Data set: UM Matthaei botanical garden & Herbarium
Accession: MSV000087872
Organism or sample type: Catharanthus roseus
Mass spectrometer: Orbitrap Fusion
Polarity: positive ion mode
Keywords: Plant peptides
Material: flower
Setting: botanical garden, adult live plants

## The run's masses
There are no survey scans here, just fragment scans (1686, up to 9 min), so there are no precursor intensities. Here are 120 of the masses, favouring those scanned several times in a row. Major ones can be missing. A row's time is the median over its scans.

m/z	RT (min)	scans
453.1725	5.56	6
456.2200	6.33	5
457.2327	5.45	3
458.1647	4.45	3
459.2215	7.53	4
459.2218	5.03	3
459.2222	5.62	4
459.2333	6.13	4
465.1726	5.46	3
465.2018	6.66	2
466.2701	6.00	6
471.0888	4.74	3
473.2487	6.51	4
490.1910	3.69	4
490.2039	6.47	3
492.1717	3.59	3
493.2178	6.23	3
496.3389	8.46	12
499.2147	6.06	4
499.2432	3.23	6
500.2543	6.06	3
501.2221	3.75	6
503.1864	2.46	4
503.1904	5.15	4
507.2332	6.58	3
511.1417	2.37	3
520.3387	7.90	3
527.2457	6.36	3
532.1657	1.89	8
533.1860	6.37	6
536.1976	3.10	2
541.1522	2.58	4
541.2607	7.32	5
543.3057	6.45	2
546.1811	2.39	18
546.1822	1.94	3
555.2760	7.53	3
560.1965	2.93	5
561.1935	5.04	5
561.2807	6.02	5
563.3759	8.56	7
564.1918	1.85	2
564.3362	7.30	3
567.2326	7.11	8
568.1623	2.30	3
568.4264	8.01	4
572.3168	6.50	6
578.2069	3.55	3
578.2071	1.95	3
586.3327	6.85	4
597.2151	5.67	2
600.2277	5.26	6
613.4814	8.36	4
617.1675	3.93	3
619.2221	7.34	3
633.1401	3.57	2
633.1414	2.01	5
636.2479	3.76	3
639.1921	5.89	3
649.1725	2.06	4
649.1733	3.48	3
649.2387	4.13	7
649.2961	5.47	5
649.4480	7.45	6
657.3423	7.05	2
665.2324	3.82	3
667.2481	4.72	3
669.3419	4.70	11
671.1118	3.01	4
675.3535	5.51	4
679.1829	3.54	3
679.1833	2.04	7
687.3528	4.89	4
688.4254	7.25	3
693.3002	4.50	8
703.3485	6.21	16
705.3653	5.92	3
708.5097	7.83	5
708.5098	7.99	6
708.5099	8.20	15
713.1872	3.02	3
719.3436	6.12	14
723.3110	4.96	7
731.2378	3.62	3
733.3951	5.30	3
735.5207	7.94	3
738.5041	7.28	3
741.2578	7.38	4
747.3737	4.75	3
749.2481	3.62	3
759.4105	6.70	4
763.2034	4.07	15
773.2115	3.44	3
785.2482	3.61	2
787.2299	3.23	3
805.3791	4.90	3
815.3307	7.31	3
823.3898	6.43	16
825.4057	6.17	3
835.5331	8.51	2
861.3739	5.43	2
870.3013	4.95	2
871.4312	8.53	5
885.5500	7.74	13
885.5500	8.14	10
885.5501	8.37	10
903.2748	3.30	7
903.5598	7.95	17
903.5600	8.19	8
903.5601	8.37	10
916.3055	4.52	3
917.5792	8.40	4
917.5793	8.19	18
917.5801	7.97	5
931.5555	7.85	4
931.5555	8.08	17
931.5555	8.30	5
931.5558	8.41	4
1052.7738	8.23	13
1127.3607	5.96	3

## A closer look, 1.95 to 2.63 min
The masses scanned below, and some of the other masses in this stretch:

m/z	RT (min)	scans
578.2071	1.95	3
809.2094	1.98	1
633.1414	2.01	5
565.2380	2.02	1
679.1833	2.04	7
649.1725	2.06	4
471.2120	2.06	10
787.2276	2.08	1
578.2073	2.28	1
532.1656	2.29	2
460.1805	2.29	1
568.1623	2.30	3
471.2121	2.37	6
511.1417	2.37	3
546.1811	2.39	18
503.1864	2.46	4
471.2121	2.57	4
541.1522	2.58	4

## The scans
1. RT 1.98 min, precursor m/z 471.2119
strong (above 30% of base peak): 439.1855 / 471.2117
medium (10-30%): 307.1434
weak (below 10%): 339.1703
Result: Likely formula C25H30N2O7 ([M+H]+, ion C25H31N2O7+). Likely class: Strychnos alkaloids.
Ranked candidates for C25H30N2O7 [M+H]+: CC=C1CN2CCC34C(=C(C(=O)OC)C1CC23)Nc1c(OC2OCC(O)C(O)C2O)cccc14 16% | other 84%
Peak formulas, by exact mass: 307.1434 C19H19N2O2+ | 339.1703 C20H23N2O3+ | 439.1855 C24H27N2O6+ (CH4O lost) | 471.2117 C25H31N2O7+ precursor

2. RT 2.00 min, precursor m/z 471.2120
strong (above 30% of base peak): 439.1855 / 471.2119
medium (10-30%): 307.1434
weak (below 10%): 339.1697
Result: Likely formula C25H30N2O7 ([M+H]+, ion C25H31N2O7+). Likely class: Strychnos alkaloids.
Ranked candidates for C25H30N2O7 [M+H]+: CC=C1CN2CCC34C(=C(C(=O)OC)C1CC23)Nc1c(OC2OCC(O)C(O)C2O)cccc14 16% | other 84%
Peak formulas, by exact mass: 307.1434 C19H19N2O2+ | 339.1697 C20H23N2O3+ | 439.1855 C24H27N2O6+ (CH4O lost) | 471.2119 C25H31N2O7+ precursor

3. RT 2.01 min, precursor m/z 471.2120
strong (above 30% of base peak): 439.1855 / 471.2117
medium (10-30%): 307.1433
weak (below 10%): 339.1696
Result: Likely formula C25H30N2O7 ([M+H]+, ion C25H31N2O7+). Likely class: Strychnos alkaloids.
Ranked candidates for C25H30N2O7 [M+H]+: CC=C1CN2CCC34C(=C(C(=O)OC)C1CC23)Nc1c(OC2OCC(O)C(O)C2O)cccc14 16% | other 84%
Peak formulas, by exact mass: 307.1433 C19H19N2O2+ | 339.1696 C20H23N2O3+ | 439.1855 C24H27N2O6+ (CH4O lost) | 471.2117 C25H31N2O7+ precursor

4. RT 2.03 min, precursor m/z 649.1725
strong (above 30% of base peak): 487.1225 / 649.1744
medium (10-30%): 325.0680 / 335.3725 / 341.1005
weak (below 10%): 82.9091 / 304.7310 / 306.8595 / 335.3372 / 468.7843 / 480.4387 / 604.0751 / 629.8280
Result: Ion formula C28H34NaO16+; adduct and structure open. This scan alone may not settle the call.
Peak formulas, by exact mass: 325.0680 C16H14NaO6+ | 649.1744 C28H34NaO16+ precursor

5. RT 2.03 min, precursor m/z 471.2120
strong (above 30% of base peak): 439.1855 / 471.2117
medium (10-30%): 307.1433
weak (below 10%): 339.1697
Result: Likely formula C25H30N2O7 ([M+H]+, ion C25H31N2O7+). Likely class: Strychnos alkaloids.
Ranked candidates for C25H30N2O7 [M+H]+: CC=C1CN2CCC34C(=C(C(=O)OC)C1CC23)Nc1c(OC2OCC(O)C(O)C2O)cccc14 16% | other 84%
Peak formulas, by exact mass: 307.1433 C19H19N2O2+ | 339.1697 C20H23N2O3+ | 439.1855 C24H27N2O6+ (CH4O lost) | 471.2117 C25H31N2O7+ precursor

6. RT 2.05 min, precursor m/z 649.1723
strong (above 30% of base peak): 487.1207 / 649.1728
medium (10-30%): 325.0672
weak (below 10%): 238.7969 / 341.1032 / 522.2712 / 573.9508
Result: Ion formula C28H34NaO16+; adduct and structure open.
Peak formulas, by exact mass: 325.0672 C16H14NaO6+ | 341.1032 C19H17O6+ | 487.1207 C22H24NaO11+ | 649.1728 C28H34NaO16+ precursor

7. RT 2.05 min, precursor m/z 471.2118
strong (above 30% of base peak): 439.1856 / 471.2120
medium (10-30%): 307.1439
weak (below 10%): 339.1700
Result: Likely formula C25H30N2O7 ([M+H]+, ion C25H31N2O7+). Likely class: Strychnos alkaloids.
Ranked candidates for C25H30N2O7 [M+H]+: CC=C1CN2CCC34C(=C(C(=O)OC)C1CC23)Nc1c(OC2OCC(O)C(O)C2O)cccc14 16% | other 84%
Peak formulas, by exact mass: 307.1439 C19H19N2O2+ | 339.1700 C20H23N2O3+ | 439.1856 C24H27N2O6+ (CH4O lost) | 471.2120 C25H31N2O7+ precursor

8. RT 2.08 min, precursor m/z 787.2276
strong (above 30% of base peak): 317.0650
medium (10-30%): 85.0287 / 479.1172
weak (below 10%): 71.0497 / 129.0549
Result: Likely formula C34H42O21 ([M+H]+, ion C34H43O21+). Likely class: Flavonoids.
Ranked candidates for C34H42O21 [M+H]+: COc1cc(-c2oc3cc(OC4OC(CO)C(O)C(O)C4O)cc(O)c3c(=O)c2OC2OC(COC3OC(C)C(O)C(O)C3O)C(O)C(O)C2O)ccc1O 12% | COc1cc(-c2oc3cc(OC4OC(CO)C(O)C(O)C4O)cc(O)c3c(=O)c2OC2OC(CO)C(O)C(O)C2OC2OC(C)C(O)C(O)C2O)ccc1O 6% | COc1cc(-c2oc3cc(OC4OC(COC5OC(C)C(O)C(O)C5O)C(O)C(O)C4O)cc(O)c3c(=O)c2OC2OC(CO)C(O)C(O)C2O)ccc1O 5% | COc1ccc(-c2oc3cc(OC4OC(CO)C(O)C(O)C4O)cc(O)c3c(=O)c2OC2OC(COC3OC(C)C(O)C(O)C3O)C(O)C(O)C2O)cc1O 5% | other 72%
Peak formulas, by exact mass: 71.0497 C4H7O+ | 85.0287 C4H5O2+ | 129.0549 C6H9O3+ | 317.0650 C16H13O7+ | 479.1172 C22H23O12+

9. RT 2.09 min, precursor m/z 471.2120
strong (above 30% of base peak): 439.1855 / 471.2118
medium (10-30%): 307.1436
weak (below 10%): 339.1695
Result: Likely formula C25H30N2O7 ([M+H]+, ion C25H31N2O7+). Likely class: Strychnos alkaloids.
Ranked candidates for C25H30N2O7 [M+H]+: CC=C1CN2CCC34C(=C(C(=O)OC)C1CC23)Nc1c(OC2OCC(O)C(O)C2O)cccc14 16% | other 84%
Peak formulas, by exact mass: 307.1436 C19H19N2O2+ | 339.1695 C20H23N2O3+ | 439.1855 C24H27N2O6+ (CH4O lost) | 471.2118 C25H31N2O7+ precursor

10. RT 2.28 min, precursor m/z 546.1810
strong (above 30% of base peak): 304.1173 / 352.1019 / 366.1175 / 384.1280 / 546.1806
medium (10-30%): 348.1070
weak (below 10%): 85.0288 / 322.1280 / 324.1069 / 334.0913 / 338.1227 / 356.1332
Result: Ion formula probably C23H32NO14+. Another ion of the same compound would help confirm this.
Peak formulas, by exact mass: 85.0288 C4H5O2+ | 304.1173 C16H18NO5+ | 334.0913 C16H16NO7+ | 338.1227 C16H20NO7+ | 348.1070 C17H18NO7+ | 352.1019 C16H18NO8+ | 356.1332 C16H22NO8+ | 366.1175 C17H20NO8+ | 384.1280 C17H22NO9+ | 546.1806 C23H32NO14+ precursor

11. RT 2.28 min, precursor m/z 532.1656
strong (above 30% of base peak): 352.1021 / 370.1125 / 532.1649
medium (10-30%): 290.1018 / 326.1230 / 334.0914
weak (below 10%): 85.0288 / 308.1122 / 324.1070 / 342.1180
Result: Ion formula C22H30NO14+; adduct and structure open.
Peak formulas, by exact mass: 85.0288 C4H5O2+ | 290.1018 C15H16NO5+ | 308.1122 C15H18NO6+ | 324.1070 C15H18NO7+ | 326.1230 C15H20NO7+ | 334.0914 C16H16NO7+ | 352.1021 C16H18NO8+ | 370.1125 C16H20NO9+ | 532.1649 C22H30NO14+ precursor

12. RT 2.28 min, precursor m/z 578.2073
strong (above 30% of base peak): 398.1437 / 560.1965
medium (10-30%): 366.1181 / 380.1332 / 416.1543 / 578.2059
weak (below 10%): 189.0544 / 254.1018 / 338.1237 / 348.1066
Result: Ion formula probably C24H36NO15+.
Peak formulas, by exact mass: 254.1018 C12H16NO5+ | 366.1181 C17H20NO8+ | 380.1332 C18H22NO8+ | 398.1437 C18H24NO9+ | 416.1543 C18H26NO10+ | 560.1965 C24H34NO14+ (H2O lost) | 578.2059 C24H36NO15+ precursor

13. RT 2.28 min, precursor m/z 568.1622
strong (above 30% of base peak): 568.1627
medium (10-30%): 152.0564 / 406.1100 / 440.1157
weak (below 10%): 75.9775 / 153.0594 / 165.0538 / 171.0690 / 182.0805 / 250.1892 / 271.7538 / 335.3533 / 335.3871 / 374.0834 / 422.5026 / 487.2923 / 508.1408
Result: Precursor loses C2H4O2 to 508.1408, C6H10O5 to 406.1100. Formula: undetermined. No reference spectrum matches.

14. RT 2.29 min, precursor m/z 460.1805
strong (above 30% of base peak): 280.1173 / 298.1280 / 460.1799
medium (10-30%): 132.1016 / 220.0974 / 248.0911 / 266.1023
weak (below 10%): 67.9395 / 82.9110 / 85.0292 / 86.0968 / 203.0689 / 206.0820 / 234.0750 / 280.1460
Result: Ion formula probably C20H30NO11+. This scan alone may not settle the call.
Peak formulas, by exact mass: 85.0292 C4H5O2+ | 86.0968 C5H12N+ | 132.1016 C6H14NO2+ | 206.0820 C11H12NO3+ | 220.0974 C12H14NO3+ | 234.0750 C12H12NO4+ | 248.0911 C13H14NO4+ | 266.1023 C13H16NO5+ | 280.1173 C14H18NO5+ | 298.1280 C14H20NO6+ | 460.1799 C20H30NO11+ precursor

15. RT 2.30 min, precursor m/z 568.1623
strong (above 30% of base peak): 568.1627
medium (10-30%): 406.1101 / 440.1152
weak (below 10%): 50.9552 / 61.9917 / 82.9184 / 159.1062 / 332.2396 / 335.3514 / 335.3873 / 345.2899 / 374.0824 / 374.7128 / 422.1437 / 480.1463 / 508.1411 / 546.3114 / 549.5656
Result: Precursor loses C2H4O2 to 508.1411, C6H10O5 to 406.1101. Formula: undetermined. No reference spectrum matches.

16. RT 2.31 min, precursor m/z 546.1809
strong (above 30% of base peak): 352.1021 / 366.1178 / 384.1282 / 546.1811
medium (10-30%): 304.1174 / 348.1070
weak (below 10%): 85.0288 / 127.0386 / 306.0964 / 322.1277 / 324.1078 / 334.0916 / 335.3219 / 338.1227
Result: Precursor loses C6H10O5 to 384.1282, C6H12O6 to 366.1178. Ranked ion formulas (unconfirmed): C23H32NO14+, score 0.80; C27H32NO9S+, score 0.08. Under C23H32NO14+: fragments: 384.1282 C17H22NO9+, 366.1178 C17H20NO8+, 352.1021 C16H18NO8+, 348.1070 C17H18NO7+, 338.1227 C16H20NO7+, 334.0916 C16H16NO7+, 322.1277 C16H20NO6+, 304.1174 C16H18NO5+, 85.0288 C4H5O2+. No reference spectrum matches. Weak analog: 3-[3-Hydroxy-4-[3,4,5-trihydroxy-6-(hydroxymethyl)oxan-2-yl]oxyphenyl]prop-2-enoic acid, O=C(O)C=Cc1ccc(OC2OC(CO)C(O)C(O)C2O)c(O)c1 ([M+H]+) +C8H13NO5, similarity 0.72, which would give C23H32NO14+.

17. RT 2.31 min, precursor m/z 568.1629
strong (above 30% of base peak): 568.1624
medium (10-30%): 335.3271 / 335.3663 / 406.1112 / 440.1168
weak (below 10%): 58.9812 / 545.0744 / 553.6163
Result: Ion formula probably C23H31NNaO14+. Another ion of the same compound would help confirm this.

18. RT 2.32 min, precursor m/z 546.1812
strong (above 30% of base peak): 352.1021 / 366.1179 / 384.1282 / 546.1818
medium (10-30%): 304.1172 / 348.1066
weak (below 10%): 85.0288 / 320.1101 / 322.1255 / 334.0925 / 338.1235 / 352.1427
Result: Ion formula probably C23H32NO14+. Another ion of the same compound would help confirm this.
Peak formulas, by exact mass: 304.1172 C16H18NO5+ | 334.0925 C16H16NO7+ | 338.1235 C16H20NO7+ | 348.1066 C17H18NO7+ | 352.1021 C16H18NO8+ | 366.1179 C17H20NO8+ | 384.1282 C17H22NO9+ | 546.1818 C23H32NO14+ precursor

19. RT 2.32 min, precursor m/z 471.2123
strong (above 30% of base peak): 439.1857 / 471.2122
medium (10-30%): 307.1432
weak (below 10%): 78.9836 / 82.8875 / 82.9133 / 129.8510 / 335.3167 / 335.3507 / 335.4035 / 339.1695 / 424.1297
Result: Precursor loses CH4O to 439.1857, C5H8O4 to 339.1695. Ranked ion formulas (unconfirmed): C25H31N2O7+, score 0.35. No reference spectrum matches.

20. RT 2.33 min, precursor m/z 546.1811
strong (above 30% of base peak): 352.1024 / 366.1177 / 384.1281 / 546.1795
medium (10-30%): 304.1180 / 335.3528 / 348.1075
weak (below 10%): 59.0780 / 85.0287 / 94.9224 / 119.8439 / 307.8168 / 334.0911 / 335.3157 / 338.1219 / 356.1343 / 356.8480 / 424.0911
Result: Ion formula probably C23H32NO14+. Another ion of the same compound would help confirm this.
Peak formulas, by exact mass: 85.0287 C4H5O2+ | 304.1180 C16H18NO5+ | 334.0911 C16H16NO7+ | 338.1219 C16H20NO7+ | 348.1075 C17H18NO7+ | 352.1024 C16H18NO8+ | 356.1343 C16H22NO8+ | 366.1177 C17H20NO8+ | 384.1281 C17H22NO9+ | 546.1795 C23H32NO14+ precursor

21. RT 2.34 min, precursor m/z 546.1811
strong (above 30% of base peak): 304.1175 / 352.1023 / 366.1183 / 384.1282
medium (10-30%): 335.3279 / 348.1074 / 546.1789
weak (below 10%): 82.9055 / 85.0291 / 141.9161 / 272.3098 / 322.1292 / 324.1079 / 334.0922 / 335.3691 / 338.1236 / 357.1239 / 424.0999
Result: Ion formula probably C23H32NO14+. Another ion of the same compound would help confirm this.
Peak formulas, by exact mass: 85.0291 C4H5O2+ | 304.1175 C16H18NO5+ | 322.1292 C16H20NO6+ | 324.1079 C15H18NO7+ | 334.0922 C16H16NO7+ | 338.1236 C16H20NO7+ | 348.1074 C17H18NO7+ | 352.1023 C16H18NO8+ | 366.1183 C17H20NO8+ | 384.1282 C17H22NO9+ | 546.1789 C23H32NO14+ precursor

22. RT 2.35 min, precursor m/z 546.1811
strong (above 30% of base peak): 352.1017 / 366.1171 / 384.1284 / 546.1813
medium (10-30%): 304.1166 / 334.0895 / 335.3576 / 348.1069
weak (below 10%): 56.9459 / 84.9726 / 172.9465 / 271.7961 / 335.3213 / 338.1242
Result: Ion formula probably C23H32NO14+. Another ion of the same compound would help confirm this.
Peak formulas, by exact mass: 304.1166 C16H18NO5+ | 334.0895 C13H18O10+• | 338.1242 C16H20NO7+ | 348.1069 C17H18NO7+ | 352.1017 C16H18NO8+ | 366.1171 C17H20NO8+ | 384.1284 C17H22NO9+ | 546.1813 C23H32NO14+ precursor

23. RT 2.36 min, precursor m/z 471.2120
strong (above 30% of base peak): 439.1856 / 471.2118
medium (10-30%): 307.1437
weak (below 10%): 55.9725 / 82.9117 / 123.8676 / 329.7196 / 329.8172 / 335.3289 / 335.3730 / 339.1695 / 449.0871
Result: Precursor loses CH4O to 439.1856, C5H8O4 to 339.1695. Ranked ion formulas (unconfirmed): C25H31N2O7+, score 0.25. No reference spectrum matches.

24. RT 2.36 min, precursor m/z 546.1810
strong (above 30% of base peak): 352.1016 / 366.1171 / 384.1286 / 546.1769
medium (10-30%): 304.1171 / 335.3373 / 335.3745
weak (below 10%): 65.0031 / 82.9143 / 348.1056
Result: Ion formula probably C23H32NO14+. Another ion of the same compound would help confirm this.
Peak formulas, by exact mass: 65.0031 C4HO+ | 304.1171 C16H18NO5+ | 352.1016 C16H18NO8+ | 366.1171 C17H20NO8+ | 384.1286 C17H22NO9+ | 546.1769 C23H32NO14+ precursor

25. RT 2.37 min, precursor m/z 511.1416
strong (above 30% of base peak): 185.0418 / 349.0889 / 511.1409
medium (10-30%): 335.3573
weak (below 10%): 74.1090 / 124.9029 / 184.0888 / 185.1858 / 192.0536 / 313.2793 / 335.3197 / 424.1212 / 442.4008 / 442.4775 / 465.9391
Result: Ion formula C21H28NaO13+; adduct and structure open.
Peak formulas, by exact mass: 185.0418 C6H10NaO5+ | 349.0889 C15H18NaO8+ | 511.1409 C21H28NaO13+ precursor

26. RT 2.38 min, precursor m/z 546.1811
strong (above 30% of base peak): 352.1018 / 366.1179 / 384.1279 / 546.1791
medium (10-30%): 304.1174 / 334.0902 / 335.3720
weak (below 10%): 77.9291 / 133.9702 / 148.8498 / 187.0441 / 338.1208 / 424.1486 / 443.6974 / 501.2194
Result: Ion formula probably C23H32NO14+. Another ion of the same compound would help confirm this.
Peak formulas, by exact mass: 187.0441 C4H11O8+ | 304.1174 C16H18NO5+ | 334.0902 C16H16NO7+ | 352.1018 C16H18NO8+ | 366.1179 C17H20NO8+ | 384.1279 C17H22NO9+ | 546.1791 C23H32NO14+ precursor

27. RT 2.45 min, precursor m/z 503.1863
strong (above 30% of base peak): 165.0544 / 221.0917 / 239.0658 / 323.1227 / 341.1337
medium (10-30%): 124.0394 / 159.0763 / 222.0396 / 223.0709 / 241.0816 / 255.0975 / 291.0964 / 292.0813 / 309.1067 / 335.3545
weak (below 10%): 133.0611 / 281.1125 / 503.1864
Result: Likely formula C21H30N2O12 ([M+H]+, ion C21H31N2O12+).
Peak formulas, by exact mass: 124.0394 C6H6NO2+ | 133.0611 C4H9N2O3+ | 159.0763 C6H11N2O3+ | 165.0544 C9H9O3+ | 221.0917 C11H13N2O3+ | 222.0396 C10H8NO5+ | 223.0709 C10H11N2O4+ | 239.0658 C10H11N2O5+ | 241.0816 C10H13N2O5+ | 255.0975 C11H15N2O5+ | 281.1125 C13H17N2O5+ | 291.0964 C14H15N2O5+ | 292.0813 C14H14NO6+ | 309.1067 C14H17N2O6+ | 323.1227 C15H19N2O6+ | 341.1337 C15H21N2O7+ | 503.1864 C21H31N2O12+ precursor

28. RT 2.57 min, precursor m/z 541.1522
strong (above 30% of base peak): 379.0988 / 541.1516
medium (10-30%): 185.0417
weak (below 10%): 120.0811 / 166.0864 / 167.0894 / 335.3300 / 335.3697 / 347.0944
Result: Ion formula C22H30NaO14+; adduct and structure open.
Peak formulas, by exact mass: 185.0417 C6H10NaO5+ | 379.0988 C16H20NaO9+ | 541.1516 C22H30NaO14+ precursor

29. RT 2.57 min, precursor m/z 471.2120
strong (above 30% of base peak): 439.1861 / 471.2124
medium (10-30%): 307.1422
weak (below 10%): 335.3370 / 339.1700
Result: Likely formula C25H30N2O7 ([M+H]+, ion C25H31N2O7+). Likely class: Strychnos alkaloids.
Ranked candidates for C25H30N2O7 [M+H]+: CC=C1CN2CCC34C(=C(C(=O)OC)C1CC23)Nc1c(OC2OCC(O)C(O)C2O)cccc14 16% | other 84%
Peak formulas, by exact mass: 307.1422 C16H21NO5+• | 339.1700 C20H23N2O3+ | 439.1861 C24H27N2O6+ (CH4O lost) | 471.2124 C25H31N2O7+ precursor

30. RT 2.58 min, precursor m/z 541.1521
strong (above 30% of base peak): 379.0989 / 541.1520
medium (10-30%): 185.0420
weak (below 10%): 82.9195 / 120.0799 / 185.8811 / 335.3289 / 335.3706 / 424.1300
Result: Ion formula probably C22H30NaO14+. This scan alone may not settle the call.
Peak formulas, by exact mass: 185.0420 C6H10NaO5+ | 379.0989 C16H20NaO9+ | 541.1520 C22H30NaO14+ precursor

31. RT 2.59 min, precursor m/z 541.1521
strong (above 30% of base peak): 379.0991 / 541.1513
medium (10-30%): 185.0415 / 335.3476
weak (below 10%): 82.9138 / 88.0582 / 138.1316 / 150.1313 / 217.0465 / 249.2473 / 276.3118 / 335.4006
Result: Ion formula C22H30NaO14+; adduct and structure open.
Ranked candidates for C22H30O14 [M+Na]+: COc1cc(C=CC(=O)OC2C(OC3(CO)OC(CO)C(O)C3O)OC(CO)C(O)C2O)ccc1O (in silico) 7% | COc1cc(C=CC(=O)OC2OC(CO)C(O)C(OC3OC(CO)C(O)C(O)C3O)C2O)ccc1O 4% | other 89%
Peak formulas, by exact mass: 185.0415 C6H10NaO5+ | 217.0465 C10H10NaO4+ | 379.0991 C16H20NaO9+ | 541.1513 C22H30NaO14+ precursor

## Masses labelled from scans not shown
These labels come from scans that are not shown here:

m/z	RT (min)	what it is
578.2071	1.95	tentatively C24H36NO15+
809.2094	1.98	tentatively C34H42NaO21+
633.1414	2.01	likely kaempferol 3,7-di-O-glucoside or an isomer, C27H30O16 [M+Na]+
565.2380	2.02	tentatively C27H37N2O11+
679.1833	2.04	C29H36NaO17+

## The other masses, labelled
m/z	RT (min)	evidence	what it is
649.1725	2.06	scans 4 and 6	probably C28H34NaO16+
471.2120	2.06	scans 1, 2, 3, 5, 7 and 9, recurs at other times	probably C25H30N2O7 [M+H]+ (perhaps background, or a peak's tail)
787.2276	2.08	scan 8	probably C34H42O21 [M+H]+
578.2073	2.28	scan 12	tentatively C24H36NO15+
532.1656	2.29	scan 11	C22H30NO14+
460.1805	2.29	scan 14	tentatively C20H30NO11+
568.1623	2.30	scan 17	tentatively C23H31NNaO14+
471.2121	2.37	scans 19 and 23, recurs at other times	unassigned (perhaps background, or a peak's tail)
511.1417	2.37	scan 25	C21H28NaO13+
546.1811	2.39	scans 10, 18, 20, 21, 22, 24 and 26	tentatively C23H32NO14+
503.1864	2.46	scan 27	probably C21H30N2O12 [M+H]+
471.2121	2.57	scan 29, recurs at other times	probably C25H30N2O7 [M+H]+ (perhaps background, or a peak's tail)
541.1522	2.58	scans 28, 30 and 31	C22H30NaO14+